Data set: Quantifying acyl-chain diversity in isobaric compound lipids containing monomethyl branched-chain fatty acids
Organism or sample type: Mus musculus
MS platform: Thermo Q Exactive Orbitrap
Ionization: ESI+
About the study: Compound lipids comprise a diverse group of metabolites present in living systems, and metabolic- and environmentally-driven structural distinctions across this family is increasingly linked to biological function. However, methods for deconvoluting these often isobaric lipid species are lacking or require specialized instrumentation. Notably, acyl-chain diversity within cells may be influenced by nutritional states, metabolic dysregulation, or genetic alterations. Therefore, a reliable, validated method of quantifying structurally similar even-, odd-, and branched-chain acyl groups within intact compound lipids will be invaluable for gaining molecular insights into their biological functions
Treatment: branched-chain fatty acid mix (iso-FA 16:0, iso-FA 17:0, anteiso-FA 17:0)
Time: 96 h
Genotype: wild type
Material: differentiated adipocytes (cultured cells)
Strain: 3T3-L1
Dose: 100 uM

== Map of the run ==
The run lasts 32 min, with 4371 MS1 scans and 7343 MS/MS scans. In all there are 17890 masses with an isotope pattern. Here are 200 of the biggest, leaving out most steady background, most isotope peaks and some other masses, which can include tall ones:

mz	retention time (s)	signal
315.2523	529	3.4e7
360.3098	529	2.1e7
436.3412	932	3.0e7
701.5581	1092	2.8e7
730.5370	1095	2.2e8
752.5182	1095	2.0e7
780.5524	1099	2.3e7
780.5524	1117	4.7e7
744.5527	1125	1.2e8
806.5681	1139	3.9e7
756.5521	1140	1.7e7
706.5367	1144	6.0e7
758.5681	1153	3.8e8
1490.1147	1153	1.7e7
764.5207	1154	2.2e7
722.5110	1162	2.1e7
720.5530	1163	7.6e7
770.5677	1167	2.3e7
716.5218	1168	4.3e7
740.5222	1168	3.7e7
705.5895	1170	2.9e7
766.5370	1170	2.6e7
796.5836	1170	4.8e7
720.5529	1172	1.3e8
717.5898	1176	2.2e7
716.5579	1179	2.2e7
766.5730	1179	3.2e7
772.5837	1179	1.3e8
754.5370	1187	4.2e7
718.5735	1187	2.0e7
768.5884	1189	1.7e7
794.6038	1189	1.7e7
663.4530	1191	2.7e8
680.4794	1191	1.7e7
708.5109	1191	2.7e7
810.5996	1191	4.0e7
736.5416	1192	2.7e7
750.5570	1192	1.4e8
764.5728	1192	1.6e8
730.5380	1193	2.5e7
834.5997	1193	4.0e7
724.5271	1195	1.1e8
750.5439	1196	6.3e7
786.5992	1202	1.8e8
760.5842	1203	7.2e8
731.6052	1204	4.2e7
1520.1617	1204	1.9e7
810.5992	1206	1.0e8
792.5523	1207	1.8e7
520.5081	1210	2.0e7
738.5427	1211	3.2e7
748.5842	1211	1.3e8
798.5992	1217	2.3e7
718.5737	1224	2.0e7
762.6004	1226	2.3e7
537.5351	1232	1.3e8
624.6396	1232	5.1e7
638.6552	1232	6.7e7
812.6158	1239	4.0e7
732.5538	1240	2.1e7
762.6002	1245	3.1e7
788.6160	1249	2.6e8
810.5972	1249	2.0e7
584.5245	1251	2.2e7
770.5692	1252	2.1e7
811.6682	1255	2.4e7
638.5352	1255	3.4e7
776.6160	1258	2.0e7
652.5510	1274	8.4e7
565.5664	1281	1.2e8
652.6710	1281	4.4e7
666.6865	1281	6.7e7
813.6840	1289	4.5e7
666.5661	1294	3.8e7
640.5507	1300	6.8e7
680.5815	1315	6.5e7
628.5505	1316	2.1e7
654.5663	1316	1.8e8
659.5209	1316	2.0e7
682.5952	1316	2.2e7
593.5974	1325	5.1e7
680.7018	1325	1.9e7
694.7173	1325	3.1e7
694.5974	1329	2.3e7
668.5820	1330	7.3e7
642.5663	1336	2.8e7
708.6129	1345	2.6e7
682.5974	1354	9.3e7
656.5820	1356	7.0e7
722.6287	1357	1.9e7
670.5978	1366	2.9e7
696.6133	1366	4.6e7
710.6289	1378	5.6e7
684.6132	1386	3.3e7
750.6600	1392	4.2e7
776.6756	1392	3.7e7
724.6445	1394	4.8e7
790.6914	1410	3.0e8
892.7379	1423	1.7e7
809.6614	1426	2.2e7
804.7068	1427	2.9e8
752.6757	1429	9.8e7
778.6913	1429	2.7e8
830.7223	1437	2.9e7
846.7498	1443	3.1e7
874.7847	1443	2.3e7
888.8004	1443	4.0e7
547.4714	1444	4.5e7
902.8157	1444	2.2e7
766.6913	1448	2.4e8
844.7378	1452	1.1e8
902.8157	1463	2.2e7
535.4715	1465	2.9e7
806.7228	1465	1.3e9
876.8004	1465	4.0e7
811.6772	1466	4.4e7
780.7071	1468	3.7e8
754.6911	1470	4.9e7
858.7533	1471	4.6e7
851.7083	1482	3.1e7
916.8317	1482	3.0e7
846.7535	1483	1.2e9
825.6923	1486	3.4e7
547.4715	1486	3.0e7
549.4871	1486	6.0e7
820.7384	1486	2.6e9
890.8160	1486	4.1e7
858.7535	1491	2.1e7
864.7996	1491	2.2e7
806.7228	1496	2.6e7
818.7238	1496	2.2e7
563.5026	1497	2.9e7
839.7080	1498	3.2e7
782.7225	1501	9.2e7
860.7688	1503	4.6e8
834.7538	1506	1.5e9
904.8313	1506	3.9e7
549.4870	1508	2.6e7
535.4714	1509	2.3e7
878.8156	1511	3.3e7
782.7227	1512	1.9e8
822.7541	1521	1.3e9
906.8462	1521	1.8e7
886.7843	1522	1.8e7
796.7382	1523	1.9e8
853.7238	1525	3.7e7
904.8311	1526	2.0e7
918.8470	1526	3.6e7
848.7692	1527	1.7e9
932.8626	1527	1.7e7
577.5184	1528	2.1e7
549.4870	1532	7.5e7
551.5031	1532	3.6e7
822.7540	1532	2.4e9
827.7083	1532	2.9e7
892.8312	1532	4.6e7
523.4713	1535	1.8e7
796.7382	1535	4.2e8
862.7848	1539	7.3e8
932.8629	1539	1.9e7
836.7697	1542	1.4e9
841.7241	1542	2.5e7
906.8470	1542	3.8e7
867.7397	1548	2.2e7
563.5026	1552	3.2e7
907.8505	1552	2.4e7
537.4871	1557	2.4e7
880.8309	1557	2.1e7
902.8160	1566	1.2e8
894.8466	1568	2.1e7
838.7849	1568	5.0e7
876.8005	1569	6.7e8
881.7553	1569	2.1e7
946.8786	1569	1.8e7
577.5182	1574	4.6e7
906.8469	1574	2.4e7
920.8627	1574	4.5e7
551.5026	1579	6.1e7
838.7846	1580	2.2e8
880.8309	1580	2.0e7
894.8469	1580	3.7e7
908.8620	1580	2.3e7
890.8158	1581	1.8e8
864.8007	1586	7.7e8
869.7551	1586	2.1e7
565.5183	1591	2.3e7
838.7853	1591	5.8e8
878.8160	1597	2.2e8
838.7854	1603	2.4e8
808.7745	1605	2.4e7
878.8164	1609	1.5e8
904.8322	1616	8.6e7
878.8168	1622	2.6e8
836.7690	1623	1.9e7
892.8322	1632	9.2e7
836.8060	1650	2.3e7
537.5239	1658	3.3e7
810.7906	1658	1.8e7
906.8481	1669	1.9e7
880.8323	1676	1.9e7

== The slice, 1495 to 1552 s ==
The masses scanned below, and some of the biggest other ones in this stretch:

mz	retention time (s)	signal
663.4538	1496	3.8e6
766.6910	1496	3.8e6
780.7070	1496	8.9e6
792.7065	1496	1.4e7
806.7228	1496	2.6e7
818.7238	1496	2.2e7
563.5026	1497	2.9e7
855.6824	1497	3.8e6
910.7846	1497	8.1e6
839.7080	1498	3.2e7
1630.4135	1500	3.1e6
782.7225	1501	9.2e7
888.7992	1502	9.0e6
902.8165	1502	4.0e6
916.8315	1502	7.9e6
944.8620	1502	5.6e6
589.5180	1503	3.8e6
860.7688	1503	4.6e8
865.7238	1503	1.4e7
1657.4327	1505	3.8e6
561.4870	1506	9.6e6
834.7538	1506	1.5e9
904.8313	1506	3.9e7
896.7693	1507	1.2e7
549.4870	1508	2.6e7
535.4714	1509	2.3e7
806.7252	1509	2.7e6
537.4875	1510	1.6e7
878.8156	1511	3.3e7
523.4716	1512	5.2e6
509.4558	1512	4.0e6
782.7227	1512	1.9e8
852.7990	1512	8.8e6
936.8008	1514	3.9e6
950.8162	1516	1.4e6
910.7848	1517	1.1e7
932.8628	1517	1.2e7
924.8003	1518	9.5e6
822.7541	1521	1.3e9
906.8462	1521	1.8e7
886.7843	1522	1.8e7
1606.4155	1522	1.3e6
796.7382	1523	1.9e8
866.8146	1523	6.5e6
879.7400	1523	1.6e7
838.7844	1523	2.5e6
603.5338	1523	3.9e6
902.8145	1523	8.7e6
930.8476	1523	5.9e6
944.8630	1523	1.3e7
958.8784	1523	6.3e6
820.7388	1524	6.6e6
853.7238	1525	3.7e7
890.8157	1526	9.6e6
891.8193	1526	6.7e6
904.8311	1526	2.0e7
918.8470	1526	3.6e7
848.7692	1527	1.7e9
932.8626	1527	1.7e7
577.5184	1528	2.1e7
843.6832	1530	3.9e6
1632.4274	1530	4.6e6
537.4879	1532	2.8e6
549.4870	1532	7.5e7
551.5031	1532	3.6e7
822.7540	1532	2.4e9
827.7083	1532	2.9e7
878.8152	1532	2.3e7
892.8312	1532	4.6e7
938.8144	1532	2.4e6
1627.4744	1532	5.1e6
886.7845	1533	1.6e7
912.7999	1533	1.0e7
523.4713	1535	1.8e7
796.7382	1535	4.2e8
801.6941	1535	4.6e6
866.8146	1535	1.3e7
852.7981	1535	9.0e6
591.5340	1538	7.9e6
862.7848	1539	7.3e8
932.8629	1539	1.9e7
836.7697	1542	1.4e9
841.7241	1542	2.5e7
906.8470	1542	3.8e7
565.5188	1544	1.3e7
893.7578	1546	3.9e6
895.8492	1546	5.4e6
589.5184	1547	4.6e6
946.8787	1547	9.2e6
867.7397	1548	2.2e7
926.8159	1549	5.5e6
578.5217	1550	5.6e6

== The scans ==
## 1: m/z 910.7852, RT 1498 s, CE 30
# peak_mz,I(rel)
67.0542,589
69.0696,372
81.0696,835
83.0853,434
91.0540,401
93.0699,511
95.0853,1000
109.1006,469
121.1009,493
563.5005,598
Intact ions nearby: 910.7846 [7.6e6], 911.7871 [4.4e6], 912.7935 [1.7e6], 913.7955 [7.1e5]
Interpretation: The ion is C58H104NO6+. (p = 1.00). Class: Glycerolipids.
Peak formulas, by exact mass:
67.0542: C5H7+
69.0696: C5H9+
81.0696: C6H9+
83.0853: C6H11+
91.0540: C7H7+
93.0699: C7H9+
95.0853: C7H11+
109.1006: C8H13+
121.1009: C9H13+
563.5005: C36H67O4+

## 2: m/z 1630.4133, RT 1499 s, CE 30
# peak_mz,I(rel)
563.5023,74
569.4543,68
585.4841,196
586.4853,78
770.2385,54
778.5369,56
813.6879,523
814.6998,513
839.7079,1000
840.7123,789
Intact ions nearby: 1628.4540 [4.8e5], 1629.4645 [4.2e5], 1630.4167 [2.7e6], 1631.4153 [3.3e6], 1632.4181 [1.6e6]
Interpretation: Tentative composition C104H189O12+. Another ion of the same compound would help confirm this. Some main peaks are unassigned, so the spectrum may be mixed.

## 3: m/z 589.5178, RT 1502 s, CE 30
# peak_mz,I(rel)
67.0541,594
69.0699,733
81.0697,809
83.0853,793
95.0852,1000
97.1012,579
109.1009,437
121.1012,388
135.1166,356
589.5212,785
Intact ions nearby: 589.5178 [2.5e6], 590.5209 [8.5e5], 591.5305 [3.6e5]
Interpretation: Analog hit: DG 34:1 | [M+H-H2O]+ | delta +12.0000 | +C. That gives C38H69O4+. The scaffold is a hypothesis.
Peak formulas, by exact mass:
67.0541: C5H7+
69.0699: C5H9+
81.0697: C6H9+
83.0853: C6H11+
95.0852: C7H11+
97.1012: C7H13+
109.1009: C8H13+
121.1012: C9H13+
135.1166: C10H15+
589.5212: precursor

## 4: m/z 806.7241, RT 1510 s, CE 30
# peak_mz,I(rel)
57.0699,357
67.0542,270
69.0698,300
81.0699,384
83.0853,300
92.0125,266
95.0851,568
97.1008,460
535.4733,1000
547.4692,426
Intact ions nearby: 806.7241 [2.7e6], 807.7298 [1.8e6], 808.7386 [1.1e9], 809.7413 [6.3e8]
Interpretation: The ion is C50H96NO6+. (p = 0.99).
Peak formulas, by exact mass:
57.0699: C4H9+
67.0542: C5H7+
69.0698: C5H9+
81.0699: C6H9+
83.0853: C6H11+
95.0851: C7H11+
97.1008: C7H13+
547.4692: C35H63O4+

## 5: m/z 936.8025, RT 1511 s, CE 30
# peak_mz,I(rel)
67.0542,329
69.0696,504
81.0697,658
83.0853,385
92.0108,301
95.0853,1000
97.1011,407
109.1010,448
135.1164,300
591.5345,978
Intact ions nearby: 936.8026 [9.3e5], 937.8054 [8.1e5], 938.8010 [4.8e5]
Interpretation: Likely formula C60H102O6 ([M+NH4]+, ion C60H106NO6+). (p = 0.97).
Peak formulas, by exact mass:
67.0542: C5H7+
69.0696: C5H9+
81.0697: C6H9+
83.0853: C6H11+
95.0853: C7H11+
97.1011: C7H13+
109.1010: C8H13+
135.1164: C10H15+
591.5345: C38H71O4+

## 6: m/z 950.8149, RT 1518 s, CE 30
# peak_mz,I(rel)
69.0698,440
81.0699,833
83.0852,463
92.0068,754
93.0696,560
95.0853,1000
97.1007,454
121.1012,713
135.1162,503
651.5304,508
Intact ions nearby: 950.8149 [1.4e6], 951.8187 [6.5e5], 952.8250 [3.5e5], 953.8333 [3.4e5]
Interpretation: The ion is C61H108NO6+. (p = 1.00).
Peak formulas, by exact mass:
69.0698: C5H9+
81.0699: C6H9+
83.0852: C6H11+
93.0696: C7H9+
95.0853: C7H11+
97.1007: C7H13+
121.1012: C9H13+
135.1162: C10H15+

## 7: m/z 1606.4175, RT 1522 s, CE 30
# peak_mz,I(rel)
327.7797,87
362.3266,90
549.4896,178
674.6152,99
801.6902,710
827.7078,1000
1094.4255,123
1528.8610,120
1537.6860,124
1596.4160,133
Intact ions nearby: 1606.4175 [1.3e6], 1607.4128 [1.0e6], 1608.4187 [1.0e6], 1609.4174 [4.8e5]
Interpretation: Tentative composition C102H189O12+. Another ion of the same compound would help confirm this. Some main peaks are unassigned, so the spectrum may be mixed.

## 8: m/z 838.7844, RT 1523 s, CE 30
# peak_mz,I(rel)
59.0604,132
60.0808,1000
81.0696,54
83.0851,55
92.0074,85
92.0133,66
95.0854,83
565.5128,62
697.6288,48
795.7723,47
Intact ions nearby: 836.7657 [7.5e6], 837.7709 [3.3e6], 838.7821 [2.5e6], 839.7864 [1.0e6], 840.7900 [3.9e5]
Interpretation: The ion is C52H104NO6+. (p = 0.96).
Peak formulas, by exact mass:
81.0696: C6H9+
83.0851: C6H11+
95.0854: C7H11+

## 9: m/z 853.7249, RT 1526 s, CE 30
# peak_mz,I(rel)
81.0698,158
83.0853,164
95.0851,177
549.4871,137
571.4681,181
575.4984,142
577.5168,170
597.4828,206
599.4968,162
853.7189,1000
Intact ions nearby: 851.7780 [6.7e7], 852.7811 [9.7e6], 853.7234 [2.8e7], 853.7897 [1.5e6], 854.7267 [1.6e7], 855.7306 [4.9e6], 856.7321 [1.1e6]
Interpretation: Likely formula C53H98O6 ([M+Na]+, ion C53H98NaO6+). (p = 0.93). Class: Glycerolipids.
Peak formulas, by exact mass:
81.0698: C6H9+
83.0853: C6H11+
95.0851: C7H11+
549.4871: C35H65O4+
571.4681: C35H64NaO4+
575.4984: C35H68NaO4+
597.4828: C37H66NaO4+
853.7189: precursor

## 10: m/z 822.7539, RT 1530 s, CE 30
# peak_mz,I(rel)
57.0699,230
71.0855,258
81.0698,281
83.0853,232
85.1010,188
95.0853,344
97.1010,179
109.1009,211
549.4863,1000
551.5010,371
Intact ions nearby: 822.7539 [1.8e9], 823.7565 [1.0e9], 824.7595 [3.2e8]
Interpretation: Level 3: TG 48:1 | C51H96O6 | [M+NH4]+.
Peak formulas, by exact mass:
57.0699: C4H9+
71.0855: C5H11+
81.0698: C6H9+
83.0853: C6H11+
85.1010: C6H13+
95.0853: C7H11+
97.1010: C7H13+
109.1009: C8H13+
549.4863: C35H65O4+
551.5010: C35H67O4+

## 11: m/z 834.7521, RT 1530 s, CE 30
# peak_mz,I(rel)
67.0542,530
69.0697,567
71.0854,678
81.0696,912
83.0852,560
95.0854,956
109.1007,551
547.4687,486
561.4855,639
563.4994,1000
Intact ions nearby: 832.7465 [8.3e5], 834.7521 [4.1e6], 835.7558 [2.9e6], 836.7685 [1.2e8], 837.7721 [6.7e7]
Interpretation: triacylglycerol; TG 49:2; C52H96O6; [M+NH4]+. Sum composition; the individual chains are not resolved.
Peak formulas, by exact mass:
67.0542: C5H7+
69.0697: C5H9+
71.0854: C5H11+
81.0696: C6H9+
83.0852: C6H11+
95.0854: C7H11+
109.1007: C8H13+
561.4855: C36H65O4+

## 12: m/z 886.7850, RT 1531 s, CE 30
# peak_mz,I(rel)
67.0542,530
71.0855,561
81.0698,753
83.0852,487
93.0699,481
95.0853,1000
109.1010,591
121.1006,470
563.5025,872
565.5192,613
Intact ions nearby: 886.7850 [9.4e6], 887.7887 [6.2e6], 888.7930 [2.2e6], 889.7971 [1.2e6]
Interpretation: Tentative composition C56H104NO6+.
Peak formulas, by exact mass:
67.0542: C5H7+
71.0855: C5H11+
81.0698: C6H9+
83.0852: C6H11+
93.0699: C7H9+
95.0853: C7H11+
109.1010: C8H13+
121.1006: C9H13+
563.5025: C36H67O4+
565.5192: C36H69O4+

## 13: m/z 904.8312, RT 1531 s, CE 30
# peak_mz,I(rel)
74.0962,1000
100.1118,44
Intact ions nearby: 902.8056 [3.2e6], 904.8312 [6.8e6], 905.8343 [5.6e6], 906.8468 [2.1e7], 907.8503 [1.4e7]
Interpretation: Tentative composition C57H110NO6+. (p = 0.83)

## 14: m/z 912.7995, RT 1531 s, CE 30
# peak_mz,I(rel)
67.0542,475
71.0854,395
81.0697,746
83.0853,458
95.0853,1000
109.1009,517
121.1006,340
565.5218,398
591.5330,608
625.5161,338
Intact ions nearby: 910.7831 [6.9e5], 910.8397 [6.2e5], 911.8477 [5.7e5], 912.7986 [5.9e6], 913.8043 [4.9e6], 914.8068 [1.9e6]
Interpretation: The ion is C58H106NO6+. (p = 0.99).
Peak formulas, by exact mass:
67.0542: C5H7+
71.0854: C5H11+
81.0697: C6H9+
83.0853: C6H11+
95.0853: C7H11+
109.1009: C8H13+
121.1006: C9H13+
565.5218: C39H67NO+•
591.5330: C38H71O4+
625.5161: C41H69O4+

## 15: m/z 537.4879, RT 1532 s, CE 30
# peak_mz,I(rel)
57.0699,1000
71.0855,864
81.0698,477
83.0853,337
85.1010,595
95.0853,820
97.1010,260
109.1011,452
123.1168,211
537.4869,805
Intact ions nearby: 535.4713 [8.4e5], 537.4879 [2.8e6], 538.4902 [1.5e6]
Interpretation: The ion is C34H65O4+. (p = 1.00). Class: Glycerolipids.
Peak formulas, by exact mass:
57.0699: C4H9+
71.0855: C5H11+
81.0698: C6H9+
83.0853: C6H11+
85.1010: C6H13+
95.0853: C7H11+
97.1010: C7H13+
109.1011: C8H13+
123.1168: C9H15+
537.4869: precursor

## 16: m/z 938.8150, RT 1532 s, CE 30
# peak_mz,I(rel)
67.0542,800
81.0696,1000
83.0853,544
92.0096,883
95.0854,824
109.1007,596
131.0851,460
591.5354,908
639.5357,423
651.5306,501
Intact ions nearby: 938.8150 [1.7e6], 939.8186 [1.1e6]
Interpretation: The ion is C60H108NO6+. (p = 0.93).
Peak formulas, by exact mass:
67.0542: C5H7+
81.0696: C6H9+
83.0853: C6H11+
95.0854: C7H11+
109.1007: C8H13+
131.0851: C10H11+
591.5354: C41H69NO+•

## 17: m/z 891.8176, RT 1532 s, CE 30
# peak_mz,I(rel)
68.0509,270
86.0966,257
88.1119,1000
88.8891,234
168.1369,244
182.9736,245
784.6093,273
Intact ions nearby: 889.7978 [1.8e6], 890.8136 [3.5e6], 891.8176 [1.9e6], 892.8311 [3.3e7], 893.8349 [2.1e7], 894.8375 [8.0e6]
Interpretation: Tentative composition C56H108NO6+. The selected precursor is its M+1 isotope peak. (p = 0.89)

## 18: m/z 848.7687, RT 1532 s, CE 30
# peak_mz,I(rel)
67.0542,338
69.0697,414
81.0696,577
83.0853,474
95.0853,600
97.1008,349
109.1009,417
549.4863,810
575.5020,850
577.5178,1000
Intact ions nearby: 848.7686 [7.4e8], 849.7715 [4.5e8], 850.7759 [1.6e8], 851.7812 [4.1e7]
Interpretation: Appears at about the same time as scan 9, and the two masses fit one molecule, C53H98O6, as [M+Na]+ there and [M+NH4]+ here. [M+NH4]+ of TG 50:2, C53H98O6 (rule-based lipid annotation).
Peak formulas, by exact mass:
67.0542: C5H7+
69.0697: C5H9+
81.0696: C6H9+
83.0853: C6H11+
95.0853: C7H11+
97.1008: C7H13+
109.1009: C8H13+
549.4863: C35H65O4+
575.5020: C37H67O4+
577.5178: C37H69O4+

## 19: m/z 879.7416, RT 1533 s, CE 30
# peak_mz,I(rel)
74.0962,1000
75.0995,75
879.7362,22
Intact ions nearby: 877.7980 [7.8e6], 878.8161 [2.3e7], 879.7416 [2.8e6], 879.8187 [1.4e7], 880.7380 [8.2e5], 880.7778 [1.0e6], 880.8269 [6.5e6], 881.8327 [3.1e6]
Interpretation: The ion is C55H100NaO6+. This scan alone may not settle the call. Some main peaks are unassigned, so the spectrum may be mixed. The spectrum may be mixed.

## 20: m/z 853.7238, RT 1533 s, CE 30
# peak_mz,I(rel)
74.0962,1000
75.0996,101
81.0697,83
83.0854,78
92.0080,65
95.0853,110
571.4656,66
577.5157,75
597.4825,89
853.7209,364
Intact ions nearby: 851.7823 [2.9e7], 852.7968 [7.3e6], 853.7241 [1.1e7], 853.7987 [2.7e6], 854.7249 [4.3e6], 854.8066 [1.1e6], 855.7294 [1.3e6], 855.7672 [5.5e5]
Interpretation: Elutes with scan 18, and together they fit one molecule, C53H98O6, as [M+NH4]+ there and [M+Na]+ here. So this ion is probably C53H98NaO6+.

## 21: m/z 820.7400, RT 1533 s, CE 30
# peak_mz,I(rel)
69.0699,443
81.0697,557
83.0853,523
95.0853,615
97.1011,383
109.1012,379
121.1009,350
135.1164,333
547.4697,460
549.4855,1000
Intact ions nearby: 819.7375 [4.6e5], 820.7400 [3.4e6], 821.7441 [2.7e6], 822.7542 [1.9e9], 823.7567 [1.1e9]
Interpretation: [M+NH4]+ of TG 48:2, C51H94O6 (rule-based lipid annotation). Only the total of carbons and double bonds is known.
Peak formulas, by exact mass:
69.0699: C5H9+
81.0697: C6H9+
83.0853: C6H11+
95.0853: C7H11+
97.1011: C7H13+
109.1012: C8H13+
121.1009: C9H13+
135.1164: C10H15+
547.4697: C35H63O4+
549.4855: C35H65O4+

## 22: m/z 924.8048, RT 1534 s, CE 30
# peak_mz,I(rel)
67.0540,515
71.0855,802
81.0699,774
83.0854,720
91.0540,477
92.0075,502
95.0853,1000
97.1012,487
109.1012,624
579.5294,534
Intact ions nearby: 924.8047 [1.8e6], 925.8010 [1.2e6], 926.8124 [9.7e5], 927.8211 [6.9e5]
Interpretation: The ion is C59H106NO6+. (p = 1.00).
Peak formulas, by exact mass:
67.0540: C5H7+
71.0855: C5H11+
81.0699: C6H9+
83.0854: C6H11+
91.0540: C7H7+
95.0853: C7H11+
97.1012: C7H13+
109.1012: C8H13+

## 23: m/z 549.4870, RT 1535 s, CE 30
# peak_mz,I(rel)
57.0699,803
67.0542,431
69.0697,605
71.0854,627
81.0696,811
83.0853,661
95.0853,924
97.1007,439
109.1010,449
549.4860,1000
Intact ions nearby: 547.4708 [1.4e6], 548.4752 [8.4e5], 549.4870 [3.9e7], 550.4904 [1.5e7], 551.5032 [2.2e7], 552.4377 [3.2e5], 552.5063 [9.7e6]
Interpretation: Appears at about the same time as scan 10, which has this ion among its fragments, so it may be a piece formed before the scan. From this scan alone: The ion is C35H65O4+. (p = 1.00).
Peak formulas, by exact mass:
57.0699: C4H9+
67.0542: C5H7+
69.0697: C5H9+
71.0854: C5H11+
81.0696: C6H9+
83.0853: C6H11+
95.0853: C7H11+
97.1007: C7H13+
109.1010: C8H13+
549.4860: precursor

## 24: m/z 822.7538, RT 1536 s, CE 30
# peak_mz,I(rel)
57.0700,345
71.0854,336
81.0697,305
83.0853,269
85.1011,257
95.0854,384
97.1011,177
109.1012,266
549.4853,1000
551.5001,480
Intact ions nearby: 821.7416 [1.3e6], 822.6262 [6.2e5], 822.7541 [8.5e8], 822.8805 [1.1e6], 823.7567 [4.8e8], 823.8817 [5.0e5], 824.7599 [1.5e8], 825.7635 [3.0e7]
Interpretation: [M+NH4]+ of TG 48:1, C51H96O6 (rule-based lipid annotation). Sum composition; the individual chains are not resolved.
Peak formulas, by exact mass:
57.0700: C4H9+
71.0854: C5H11+
81.0697: C6H9+
83.0853: C6H11+
85.1011: C6H13+
95.0854: C7H11+
97.1011: C7H13+
109.1012: C8H13+
549.4853: C35H65O4+
551.5001: C35H67O4+

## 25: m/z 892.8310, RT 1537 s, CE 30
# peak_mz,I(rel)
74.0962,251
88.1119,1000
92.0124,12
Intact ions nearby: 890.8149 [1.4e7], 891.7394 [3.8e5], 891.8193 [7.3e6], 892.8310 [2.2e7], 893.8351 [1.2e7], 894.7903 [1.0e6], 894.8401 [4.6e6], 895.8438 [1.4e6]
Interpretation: Tentative composition C56H110NO6+. (p = 0.81).
Peak formulas, by exact mass:
74.0962: C4H12N+
88.1119: C5H14N+

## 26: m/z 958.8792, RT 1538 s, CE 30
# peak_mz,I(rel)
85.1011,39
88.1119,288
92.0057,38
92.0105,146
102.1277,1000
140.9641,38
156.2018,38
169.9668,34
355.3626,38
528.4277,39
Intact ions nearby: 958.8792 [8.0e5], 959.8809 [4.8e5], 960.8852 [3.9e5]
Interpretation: Tentative composition C61H116NO6+. This scan alone may not settle the call. (p = 0.79)

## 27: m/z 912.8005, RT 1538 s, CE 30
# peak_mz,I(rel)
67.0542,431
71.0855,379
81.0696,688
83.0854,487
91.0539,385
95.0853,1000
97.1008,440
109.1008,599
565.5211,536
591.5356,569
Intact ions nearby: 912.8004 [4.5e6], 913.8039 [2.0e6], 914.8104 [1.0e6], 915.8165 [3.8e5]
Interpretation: The ion is C58H106NO6+. (p = 0.99).
Peak formulas, by exact mass:
67.0542: C5H7+
71.0855: C5H11+
81.0696: C6H9+
83.0854: C6H11+
91.0539: C7H7+
95.0853: C7H11+
97.1008: C7H13+
109.1008: C8H13+
565.5211: C39H67NO+•
591.5356: C41H69NO+•

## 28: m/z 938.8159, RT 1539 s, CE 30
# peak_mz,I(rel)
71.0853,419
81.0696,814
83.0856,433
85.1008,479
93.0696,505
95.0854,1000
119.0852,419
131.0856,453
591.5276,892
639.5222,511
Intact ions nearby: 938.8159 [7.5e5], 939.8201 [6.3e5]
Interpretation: The ion is C60H108NO6+. (p = 1.00).
Peak formulas, by exact mass:
71.0853: C5H11+
81.0696: C6H9+
83.0856: C6H11+
85.1008: C6H13+
93.0696: C7H9+
95.0854: C7H11+
119.0852: C9H11+
131.0856: C10H11+
639.5222: C41H69NO4+•

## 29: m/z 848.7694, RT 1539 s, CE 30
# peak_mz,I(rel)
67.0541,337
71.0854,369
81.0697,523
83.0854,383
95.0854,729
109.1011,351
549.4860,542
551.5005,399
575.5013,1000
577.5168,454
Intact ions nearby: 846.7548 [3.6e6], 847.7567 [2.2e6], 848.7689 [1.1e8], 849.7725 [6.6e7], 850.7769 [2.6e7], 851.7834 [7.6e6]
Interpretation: This mass peaks at the same time as that of scan 9, and the two masses fit one molecule, C53H98O6, as [M+Na]+ there and [M+NH4]+ here. [M+NH4]+ of TG 50:2, C53H98O6 (rule-based lipid annotation).
Peak formulas, by exact mass:
67.0541: C5H7+
71.0854: C5H11+
81.0697: C6H9+
83.0854: C6H11+
95.0854: C7H11+
109.1011: C8H13+
549.4860: C35H65O4+
551.5005: C35H67O4+
575.5013: C37H67O4+
577.5168: C37H69O4+

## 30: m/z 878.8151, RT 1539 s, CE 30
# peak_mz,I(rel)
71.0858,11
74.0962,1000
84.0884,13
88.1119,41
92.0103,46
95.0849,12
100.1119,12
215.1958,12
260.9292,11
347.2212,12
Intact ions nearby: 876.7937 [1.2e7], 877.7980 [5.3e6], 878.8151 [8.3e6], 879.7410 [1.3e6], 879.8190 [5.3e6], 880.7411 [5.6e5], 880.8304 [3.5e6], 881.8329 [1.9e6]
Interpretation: Tentative composition C55H108NO6+. (p = 0.83)

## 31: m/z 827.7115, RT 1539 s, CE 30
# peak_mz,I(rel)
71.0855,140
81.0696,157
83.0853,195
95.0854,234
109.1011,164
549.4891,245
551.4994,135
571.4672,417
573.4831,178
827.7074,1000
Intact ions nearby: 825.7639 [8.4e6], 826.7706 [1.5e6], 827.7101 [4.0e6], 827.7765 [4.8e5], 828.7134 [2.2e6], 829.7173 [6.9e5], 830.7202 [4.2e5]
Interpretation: Elutes with scan 10, and together they fit one molecule, C51H96O6, as [M+NH4]+ there and [M+Na]+ here. That would make the ion C51H96NaO6+.
Peak formulas, by exact mass:
71.0855: C5H11+
81.0696: C6H9+
83.0853: C6H11+
95.0854: C7H11+
109.1011: C8H13+
551.4994: C33H68NaO4+
571.4672: C35H64NaO4+
573.4831: C35H66NaO4+
827.7074: precursor

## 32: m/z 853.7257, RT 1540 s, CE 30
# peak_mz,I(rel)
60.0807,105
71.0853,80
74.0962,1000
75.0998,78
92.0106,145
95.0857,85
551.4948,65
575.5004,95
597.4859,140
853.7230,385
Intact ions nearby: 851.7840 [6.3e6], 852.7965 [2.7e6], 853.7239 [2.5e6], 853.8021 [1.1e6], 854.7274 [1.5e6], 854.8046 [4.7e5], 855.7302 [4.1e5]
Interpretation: Elutes with scan 18, and the two masses fit one molecule, C53H98O6, as [M+NH4]+ there and [M+Na]+ here. The ion is then C53H98NaO6+.

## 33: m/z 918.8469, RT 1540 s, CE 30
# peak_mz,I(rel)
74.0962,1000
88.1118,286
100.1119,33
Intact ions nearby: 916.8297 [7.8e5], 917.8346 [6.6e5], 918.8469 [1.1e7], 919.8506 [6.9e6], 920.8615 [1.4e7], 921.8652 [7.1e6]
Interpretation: Tentative composition C58H112NO6+. (p = 0.76)

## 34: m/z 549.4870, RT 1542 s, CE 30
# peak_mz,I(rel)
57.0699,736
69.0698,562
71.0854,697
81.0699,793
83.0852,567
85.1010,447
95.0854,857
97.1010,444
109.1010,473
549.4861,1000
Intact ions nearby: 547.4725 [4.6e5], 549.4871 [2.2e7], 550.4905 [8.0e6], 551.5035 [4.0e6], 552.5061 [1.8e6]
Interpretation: Elutes with scan 10, whose fragments include this mass, so it may be a piece formed before the scan. Without that clue: The ion is C35H65O4+. (p = 1.00).
Peak formulas, by exact mass:
57.0699: C4H9+
69.0698: C5H9+
71.0854: C5H11+
81.0699: C6H9+
83.0852: C6H11+
85.1010: C6H13+
95.0854: C7H11+
97.1010: C7H13+
109.1010: C8H13+
549.4861: precursor

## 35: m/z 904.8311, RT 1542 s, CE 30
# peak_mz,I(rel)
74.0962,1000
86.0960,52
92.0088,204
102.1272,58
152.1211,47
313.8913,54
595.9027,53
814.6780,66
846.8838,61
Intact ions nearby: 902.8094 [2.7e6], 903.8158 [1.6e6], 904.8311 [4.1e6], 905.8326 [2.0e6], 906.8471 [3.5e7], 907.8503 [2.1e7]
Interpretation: The ion is C57H110NO6+. (p = 0.91)

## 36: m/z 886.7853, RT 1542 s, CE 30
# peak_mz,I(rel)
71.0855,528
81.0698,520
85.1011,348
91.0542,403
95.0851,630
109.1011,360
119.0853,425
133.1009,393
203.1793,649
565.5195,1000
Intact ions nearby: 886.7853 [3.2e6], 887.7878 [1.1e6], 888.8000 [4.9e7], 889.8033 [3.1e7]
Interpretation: Tentative composition C56H104NO6+.
Peak formulas, by exact mass:
71.0855: C5H11+
81.0698: C6H9+
85.1011: C6H13+
91.0542: C7H7+
95.0851: C7H11+
109.1011: C8H13+
119.0853: C9H11+
133.1009: C10H13+
203.1793: C15H23+
565.5195: C36H69O4+

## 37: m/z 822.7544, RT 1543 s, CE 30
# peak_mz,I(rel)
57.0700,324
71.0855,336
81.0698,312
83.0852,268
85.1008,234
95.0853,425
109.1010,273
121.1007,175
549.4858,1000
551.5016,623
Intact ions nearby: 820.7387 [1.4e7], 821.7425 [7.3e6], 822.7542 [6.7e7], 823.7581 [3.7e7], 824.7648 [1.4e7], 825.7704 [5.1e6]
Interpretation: [M+NH4]+ of TG 48:1, C51H96O6 (rule-based lipid annotation). Only the total of carbons and double bonds is known.
Peak formulas, by exact mass:
57.0700: C4H9+
71.0855: C5H11+
81.0698: C6H9+
83.0852: C6H11+
85.1008: C6H13+
95.0853: C7H11+
109.1010: C8H13+
121.1007: C9H13+
549.4858: C35H65O4+
551.5016: C35H67O4+

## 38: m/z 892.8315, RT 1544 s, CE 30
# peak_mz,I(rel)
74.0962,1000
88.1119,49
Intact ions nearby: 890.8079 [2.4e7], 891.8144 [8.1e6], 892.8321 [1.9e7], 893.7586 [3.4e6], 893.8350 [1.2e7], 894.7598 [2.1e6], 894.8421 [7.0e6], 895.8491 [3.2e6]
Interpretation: Tentative composition C56H110NO6+. (p = 0.84)

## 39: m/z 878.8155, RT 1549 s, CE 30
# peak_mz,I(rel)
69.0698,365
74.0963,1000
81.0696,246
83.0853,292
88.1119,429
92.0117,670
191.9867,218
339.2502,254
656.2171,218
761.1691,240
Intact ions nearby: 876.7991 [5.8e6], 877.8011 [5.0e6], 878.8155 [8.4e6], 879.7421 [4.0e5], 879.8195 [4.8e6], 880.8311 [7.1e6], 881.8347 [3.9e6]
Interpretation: The ion is C55H108NO6+. (p = 0.93).
Peak formulas, by exact mass:
69.0698: C5H9+
81.0696: C6H9+
83.0853: C6H11+

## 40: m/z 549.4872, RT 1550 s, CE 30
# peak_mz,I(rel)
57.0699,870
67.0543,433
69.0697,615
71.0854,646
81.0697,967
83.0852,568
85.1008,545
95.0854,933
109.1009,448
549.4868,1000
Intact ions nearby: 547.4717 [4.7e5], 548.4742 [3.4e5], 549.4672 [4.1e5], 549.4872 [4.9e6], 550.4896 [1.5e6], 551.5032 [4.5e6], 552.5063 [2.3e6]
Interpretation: This mass peaks at the same time as that of scan 10, which has this ion among its fragments, so it may be a piece formed before the scan. Going by this scan only: The ion is C35H65O4+. (p = 1.00).
Peak formulas, by exact mass:
57.0699: C4H9+
67.0543: C5H7+
69.0697: C5H9+
71.0854: C5H11+
81.0697: C6H9+
83.0852: C6H11+
85.1008: C6H13+
95.0854: C7H11+
109.1009: C8H13+
549.4868: precursor

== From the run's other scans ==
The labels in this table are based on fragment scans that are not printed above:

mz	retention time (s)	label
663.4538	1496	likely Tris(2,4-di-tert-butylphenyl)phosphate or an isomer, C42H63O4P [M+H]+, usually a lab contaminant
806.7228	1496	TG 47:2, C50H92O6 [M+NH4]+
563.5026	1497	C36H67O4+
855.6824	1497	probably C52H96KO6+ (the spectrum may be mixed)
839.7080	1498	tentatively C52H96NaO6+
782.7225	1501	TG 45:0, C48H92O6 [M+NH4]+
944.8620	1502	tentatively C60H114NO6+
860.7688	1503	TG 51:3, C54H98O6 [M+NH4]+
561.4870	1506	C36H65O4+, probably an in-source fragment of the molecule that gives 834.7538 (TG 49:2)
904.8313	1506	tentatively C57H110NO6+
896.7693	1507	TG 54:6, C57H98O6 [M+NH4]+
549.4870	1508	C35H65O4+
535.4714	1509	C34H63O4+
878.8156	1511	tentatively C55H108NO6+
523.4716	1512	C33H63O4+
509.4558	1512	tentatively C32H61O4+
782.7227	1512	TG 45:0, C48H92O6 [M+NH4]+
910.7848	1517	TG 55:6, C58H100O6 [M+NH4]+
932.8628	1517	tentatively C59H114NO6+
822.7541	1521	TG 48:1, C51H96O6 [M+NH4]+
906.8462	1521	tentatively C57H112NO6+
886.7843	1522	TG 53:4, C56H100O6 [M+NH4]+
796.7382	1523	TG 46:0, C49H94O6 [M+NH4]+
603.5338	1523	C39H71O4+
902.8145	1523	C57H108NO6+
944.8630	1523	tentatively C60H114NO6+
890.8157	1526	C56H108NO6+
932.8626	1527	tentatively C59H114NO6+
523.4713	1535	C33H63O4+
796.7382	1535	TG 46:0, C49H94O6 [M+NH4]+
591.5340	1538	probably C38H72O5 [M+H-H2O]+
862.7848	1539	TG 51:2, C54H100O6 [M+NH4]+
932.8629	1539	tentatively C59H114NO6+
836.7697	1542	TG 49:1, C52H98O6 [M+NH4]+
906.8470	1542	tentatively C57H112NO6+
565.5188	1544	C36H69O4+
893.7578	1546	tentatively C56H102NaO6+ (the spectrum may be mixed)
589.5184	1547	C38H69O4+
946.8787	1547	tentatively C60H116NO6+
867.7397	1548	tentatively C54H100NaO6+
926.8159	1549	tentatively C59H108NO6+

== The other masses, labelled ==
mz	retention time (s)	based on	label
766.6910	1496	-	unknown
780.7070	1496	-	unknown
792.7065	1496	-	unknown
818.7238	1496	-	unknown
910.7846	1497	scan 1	C58H104NO6+
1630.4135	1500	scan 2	tentatively C104H189O12+ (the spectrum may be mixed)
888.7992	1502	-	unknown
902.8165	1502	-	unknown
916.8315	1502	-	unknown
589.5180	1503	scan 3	C38H69O4+
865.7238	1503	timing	probably [M+Na]+ of the molecule that gives 860.7688 (TG 51:3)
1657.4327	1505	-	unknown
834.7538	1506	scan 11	TG 49:2, C52H96O6 [M+NH4]+
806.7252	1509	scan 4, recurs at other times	C50H96NO6+ (perhaps background, or a peak's tail)
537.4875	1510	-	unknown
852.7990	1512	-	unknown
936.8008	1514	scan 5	probably C60H102O6 [M+NH4]+
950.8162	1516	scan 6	C61H108NO6+
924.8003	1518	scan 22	C59H106NO6+
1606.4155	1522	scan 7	tentatively C102H189O12+ (the spectrum may be mixed)
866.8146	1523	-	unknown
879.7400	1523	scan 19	probably C55H100NaO6+ (the spectrum may be mixed)
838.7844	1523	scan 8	C52H104NO6+
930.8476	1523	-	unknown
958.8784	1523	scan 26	tentatively C61H116NO6+
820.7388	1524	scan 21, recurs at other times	TG 48:2, C51H94O6 [M+NH4]+ (perhaps background, or a peak's tail)
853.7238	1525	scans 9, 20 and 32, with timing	probably [M+Na]+ of the molecule that gives 848.7692 (TG 50:2)
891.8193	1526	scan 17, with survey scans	probably an isotope peak of 890.8157
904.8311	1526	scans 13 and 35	tentatively C57H110NO6+
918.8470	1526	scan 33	tentatively C58H112NO6+
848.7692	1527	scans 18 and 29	TG 50:2, C53H98O6 [M+NH4]+
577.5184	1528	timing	probably an in-source fragment of the molecule that gives 848.7692 (TG 50:2)
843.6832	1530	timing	probably [M+K]+ of the molecule that gives 822.7540 (TG 48:1)
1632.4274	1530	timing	probably [2M+Na]+ of the molecule that gives 822.7540 (TG 48:1)
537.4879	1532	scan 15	C34H65O4+
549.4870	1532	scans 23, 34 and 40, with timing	C35H65O4+, probably an in-source fragment of the molecule that gives 822.7540 (TG 48:1)
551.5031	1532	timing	probably an in-source fragment of the molecule that gives 822.7540 (TG 48:1)
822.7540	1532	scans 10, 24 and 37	TG 48:1, C51H96O6 [M+NH4]+
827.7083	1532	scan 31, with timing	probably [M+Na]+ of the molecule that gives 822.7540 (TG 48:1)
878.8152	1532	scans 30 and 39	tentatively C55H108NO6+
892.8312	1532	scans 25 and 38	tentatively C56H110NO6+
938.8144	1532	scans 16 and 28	C60H108NO6+
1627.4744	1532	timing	probably [2M+NH4]+ of the molecule that gives 822.7540 (TG 48:1)
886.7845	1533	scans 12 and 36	tentatively C56H104NO6+
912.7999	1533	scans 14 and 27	C58H106NO6+
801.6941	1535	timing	probably [M+Na]+ of the molecule that gives 796.7382 (TG 46:0)
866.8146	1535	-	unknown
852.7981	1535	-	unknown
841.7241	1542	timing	probably [M+Na]+ of the molecule that gives 836.7697 (TG 49:1)
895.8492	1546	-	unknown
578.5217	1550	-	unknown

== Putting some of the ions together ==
- At 1503 s, 2 masses probably come from one molecule, TG 51:3 (C54H98O6): 860.7688 [M+NH4]+ and 865.7238 [M+Na]+.
- At 1506 s, 2 masses probably come from one molecule, TG 49:2 (C52H96O6): 834.7538 [M+NH4]+ and 561.4870 fragment.
- At 1527 s, 3 masses probably come from one molecule, TG 50:2 (C53H98O6): 848.7692 [M+NH4]+, 853.7238 [M+Na]+ and 577.5184 fragment.
- At 1532 s, 7 masses probably come from one molecule, TG 48:1 (C51H96O6): 822.7540 [M+NH4]+, 827.7083 [M+Na]+, 843.6832 [M+K]+, 1632.4274 [2M+Na]+, 1627.4744 [2M+NH4]+, 549.4870 fragment and 551.5031 fragment.
- At 1535 s, 2 masses probably come from one molecule, TG 46:0 (C49H94O6): 796.7382 [M+NH4]+ and 801.6941 [M+Na]+.
- At 1542 s, 2 masses probably come from one molecule, TG 49:1 (C52H98O6): 836.7697 [M+NH4]+ and 841.7241 [M+Na]+.